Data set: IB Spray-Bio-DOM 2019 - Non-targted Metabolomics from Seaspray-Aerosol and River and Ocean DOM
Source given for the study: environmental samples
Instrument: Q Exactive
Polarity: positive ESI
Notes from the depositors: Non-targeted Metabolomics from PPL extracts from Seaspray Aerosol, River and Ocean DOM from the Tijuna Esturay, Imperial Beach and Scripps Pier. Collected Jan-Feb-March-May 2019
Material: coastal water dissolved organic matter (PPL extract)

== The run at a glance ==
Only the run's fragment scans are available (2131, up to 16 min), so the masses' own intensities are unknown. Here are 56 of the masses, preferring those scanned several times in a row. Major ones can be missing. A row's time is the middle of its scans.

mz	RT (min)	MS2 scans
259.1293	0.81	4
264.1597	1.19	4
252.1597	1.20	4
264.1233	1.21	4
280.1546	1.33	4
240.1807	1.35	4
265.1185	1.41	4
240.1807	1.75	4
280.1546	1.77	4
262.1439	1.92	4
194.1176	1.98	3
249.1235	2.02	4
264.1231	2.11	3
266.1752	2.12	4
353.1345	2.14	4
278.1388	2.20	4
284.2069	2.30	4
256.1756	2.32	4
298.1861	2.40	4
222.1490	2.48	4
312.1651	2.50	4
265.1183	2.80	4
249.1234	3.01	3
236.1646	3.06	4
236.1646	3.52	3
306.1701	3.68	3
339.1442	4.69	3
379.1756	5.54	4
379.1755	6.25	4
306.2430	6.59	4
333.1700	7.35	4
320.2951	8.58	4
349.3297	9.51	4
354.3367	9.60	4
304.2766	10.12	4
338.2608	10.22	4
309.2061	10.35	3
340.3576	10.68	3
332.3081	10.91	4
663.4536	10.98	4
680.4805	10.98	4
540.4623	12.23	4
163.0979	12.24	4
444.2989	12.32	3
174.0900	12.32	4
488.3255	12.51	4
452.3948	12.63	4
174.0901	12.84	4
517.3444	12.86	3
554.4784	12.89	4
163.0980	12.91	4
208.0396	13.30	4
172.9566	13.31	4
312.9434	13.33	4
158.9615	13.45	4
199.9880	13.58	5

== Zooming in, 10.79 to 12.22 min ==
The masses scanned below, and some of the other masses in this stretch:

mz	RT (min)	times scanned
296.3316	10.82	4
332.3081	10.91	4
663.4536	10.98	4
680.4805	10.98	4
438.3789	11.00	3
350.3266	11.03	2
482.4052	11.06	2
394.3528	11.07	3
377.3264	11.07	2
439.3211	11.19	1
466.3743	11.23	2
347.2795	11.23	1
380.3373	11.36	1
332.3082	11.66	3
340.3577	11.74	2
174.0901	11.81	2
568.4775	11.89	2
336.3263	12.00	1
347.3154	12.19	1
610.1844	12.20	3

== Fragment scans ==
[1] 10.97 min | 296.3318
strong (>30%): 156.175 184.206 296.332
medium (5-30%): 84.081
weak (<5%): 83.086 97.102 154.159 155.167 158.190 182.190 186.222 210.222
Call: Likely formula C20H42N ([M]+, ion C20H42N+).
Fragment ions:
- m/z 83.086 C6H11+
- m/z 84.081 C5H10N+
- m/z 154.159 C10H20N+ (C10H22 lost)
- m/z 156.175 C10H22N+ (C10H20 lost)
- m/z 158.190 C10H24N+ (C10H18 lost)
- m/z 182.190 C12H24N+ (C8H18 lost)
- m/z 184.206 C12H26N+ (C8H16 lost)
- m/z 186.222 C12H28N+ (C8H14 lost)
- m/z 296.332 C20H42N+ precursor

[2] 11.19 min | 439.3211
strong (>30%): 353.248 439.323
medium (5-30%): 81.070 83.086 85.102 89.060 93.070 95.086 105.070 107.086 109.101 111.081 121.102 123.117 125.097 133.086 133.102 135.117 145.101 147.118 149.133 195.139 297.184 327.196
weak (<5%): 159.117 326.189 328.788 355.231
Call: Best ion formula, uncertain: C29H43O3+.
Fragment ions:
- m/z 81.070 C6H9+
- m/z 83.086 C6H11+
- m/z 85.102 C6H13+
- m/z 93.070 C7H9+
- m/z 95.086 C7H11+
- m/z 105.070 C8H9+
- m/z 107.086 C8H11+
- m/z 109.101 C8H13+
- m/z 111.081 C7H11O+
- m/z 121.102 C9H13+
- m/z 123.117 C9H15+
- m/z 125.097 C8H13O+
- m/z 133.102 C10H13+
- m/z 135.117 C10H15+
- m/z 145.101 C11H13+
- m/z 147.118 C11H15+
- m/z 149.133 C11H17+
- m/z 159.117 C12H15+
- m/z 195.139 C12H19O2+
- m/z 297.184 C20H25O2+ (C9H18O lost)
- m/z 327.196 C21H27O3+ (C8H16 lost)
- m/z 353.248 C24H33O2+ (C5H10O lost)
- m/z 439.323 C29H43O3+ precursor

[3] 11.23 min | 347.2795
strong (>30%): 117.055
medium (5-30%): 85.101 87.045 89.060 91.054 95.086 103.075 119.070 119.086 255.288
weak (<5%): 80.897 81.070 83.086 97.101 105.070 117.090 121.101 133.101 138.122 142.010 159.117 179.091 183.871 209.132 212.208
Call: Likely formula C19H38O5 ([M+H]+, ion C19H39O5+).
Fragment ions:
- m/z 81.070 C6H9+
- m/z 85.101 C6H13+
- m/z 87.045 C4H7O2+
- m/z 91.054 C7H7+
- m/z 95.086 C7H11+
- m/z 103.075 C5H11O2+
- m/z 117.055 C5H9O3+
- m/z 119.070 C5H11O3+
- m/z 119.086 C9H11+
Chance of each structure for C19H38O5 [M+H]+:
- methyl 2-[2-(2-dodecoxyethoxy)ethoxy]acetate, CCCCCCCCCCCCOCCOCCOCC(=O)OC, p=39%
- dodecyl 2-[2-(2-methoxyethoxy)ethoxy]acetate, CCCCCCCCCCCCOC(=O)COCCOCCOC, p=4%
- none of these, p=57%

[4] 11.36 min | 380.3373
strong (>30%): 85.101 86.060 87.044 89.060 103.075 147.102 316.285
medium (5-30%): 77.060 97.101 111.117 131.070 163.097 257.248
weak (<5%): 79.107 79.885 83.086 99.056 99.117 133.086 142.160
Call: Composition C20H46NO5+; not identified further. Class: Organooxygen compounds.
Fragment ions:
- m/z 77.060 C3H9O2+
- m/z 83.086 C6H11+
- m/z 85.101 C6H13+
- m/z 87.044 C4H7O2+
- m/z 97.101 C7H13+
- m/z 103.075 C5H11O2+
- m/z 111.117 C8H15+
- m/z 131.070 C6H11O3+
- m/z 147.102 C7H15O3+
- m/z 163.097 C7H15O4+
- m/z 316.285 C18H38NO3+

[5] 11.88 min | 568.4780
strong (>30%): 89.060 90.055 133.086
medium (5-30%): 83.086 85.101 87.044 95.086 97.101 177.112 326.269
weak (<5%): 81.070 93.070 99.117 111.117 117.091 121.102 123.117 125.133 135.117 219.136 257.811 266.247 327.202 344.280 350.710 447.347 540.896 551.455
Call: Composition C30H66NO8+; not identified further. Class: Organooxygen compounds.
Fragment ions:
- m/z 81.070 C6H9+
- m/z 83.086 C6H11+
- m/z 85.101 C6H13+
- m/z 87.044 C4H7O2+
- m/z 95.086 C7H11+
- m/z 97.101 C7H13+
- m/z 111.117 C8H15+

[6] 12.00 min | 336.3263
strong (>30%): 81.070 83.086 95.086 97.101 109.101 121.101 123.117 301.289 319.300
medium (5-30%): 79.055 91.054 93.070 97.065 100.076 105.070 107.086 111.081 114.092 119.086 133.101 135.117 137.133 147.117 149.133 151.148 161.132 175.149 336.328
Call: Composition C22H42NO+; not identified further.
Fragment ions:
- m/z 79.055 C6H7+
- m/z 81.070 C6H9+
- m/z 83.086 C6H11+
- m/z 91.054 C7H7+
- m/z 93.070 C7H9+
- m/z 95.086 C7H11+
- m/z 97.065 C6H9O+
- m/z 97.101 C7H13+
- m/z 100.076 C5H10NO+
- m/z 105.070 C8H9+
- m/z 107.086 C8H11+
- m/z 109.101 C8H13+
- m/z 111.081 C7H11O+
- m/z 114.092 C6H12NO+
- m/z 119.086 C9H11+
- m/z 121.101 C9H13+
- m/z 123.117 C9H15+
- m/z 133.101 C10H13+
- m/z 135.117 C10H15+
- m/z 137.133 C10H17+ (C12H25NO lost)
- m/z 147.117 C11H15+
- m/z 149.133 C11H17+ (C11H25NO lost)
- m/z 151.148 C11H19+ (C11H23NO lost)
- m/z 161.132 C12H17+
- m/z 175.149 C13H19+
- m/z 301.289 C22H37+ (H2O + NH3 lost)
- m/z 319.300 C22H39O+ (NH3 lost)
- m/z 336.328 C22H42NO+ precursor

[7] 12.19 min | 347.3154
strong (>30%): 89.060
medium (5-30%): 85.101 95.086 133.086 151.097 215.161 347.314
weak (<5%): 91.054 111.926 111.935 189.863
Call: Likely 2-[2-(2-tetradecoxyethoxy)ethoxy]ethanol, CCCCCCCCCCCCCCOCCOCCOCCO or a close isomer (C20H42O4, [M+H]+). Class: Organooxygen compounds.
Fragment ions:
- m/z 85.101 C6H13+
- m/z 91.054 C7H7+
- m/z 95.086 C7H11+
- m/z 151.097 C6H15O4+ (C14H28 lost)
- m/z 347.314 C20H43O4+ precursor

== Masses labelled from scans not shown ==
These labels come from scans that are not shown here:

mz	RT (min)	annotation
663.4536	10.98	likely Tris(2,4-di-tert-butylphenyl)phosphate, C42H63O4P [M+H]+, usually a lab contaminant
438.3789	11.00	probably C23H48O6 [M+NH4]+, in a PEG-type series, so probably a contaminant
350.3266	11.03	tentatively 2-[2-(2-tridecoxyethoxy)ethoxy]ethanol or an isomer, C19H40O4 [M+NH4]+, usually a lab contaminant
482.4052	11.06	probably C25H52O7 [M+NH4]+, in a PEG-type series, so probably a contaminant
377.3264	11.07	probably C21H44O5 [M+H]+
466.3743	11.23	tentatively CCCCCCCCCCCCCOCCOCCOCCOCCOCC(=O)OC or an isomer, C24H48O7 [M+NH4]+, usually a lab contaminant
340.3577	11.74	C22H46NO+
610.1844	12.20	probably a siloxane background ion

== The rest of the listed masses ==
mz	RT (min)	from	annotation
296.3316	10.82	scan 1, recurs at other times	probably C20H42N [M]+ (perhaps background, or a peak's tail)
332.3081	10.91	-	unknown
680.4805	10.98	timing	probably [M+NH4]+ of the molecule that gives 663.4536 (likely Tris(2,4-di-tert-butylphenyl)phosphate), usually a lab contaminant
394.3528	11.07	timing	probably [M+NH4]+ of the molecule that gives 377.3264 (C21H44O5)
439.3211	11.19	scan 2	tentatively C29H43O3+
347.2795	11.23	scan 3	probably C19H38O5 [M+H]+
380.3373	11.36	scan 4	C20H46NO5+, in a PEG-type series, so probably a contaminant
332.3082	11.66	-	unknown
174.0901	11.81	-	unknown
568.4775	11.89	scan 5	C30H66NO8+, in a PEG-type series, so probably a contaminant
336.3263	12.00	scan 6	C22H42NO+
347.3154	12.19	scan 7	likely 2-[2-(2-tetradecoxyethoxy)ethoxy]ethanol or an isomer, C20H42O4 [M+H]+, usually a lab contaminant

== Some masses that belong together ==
- At 10.98 min, 2 masses probably come from one molecule, likely Tris(2,4-di-tert-butylphenyl)phosphate (C42H63O4P), usually a lab contaminant: 663.4536 [M+H]+ and 680.4805 [M+NH4]+.
- At 11.07 min, 2 masses probably come from one molecule, C21H44O5: 377.3264 [M+H]+ and 394.3528 [M+NH4]+.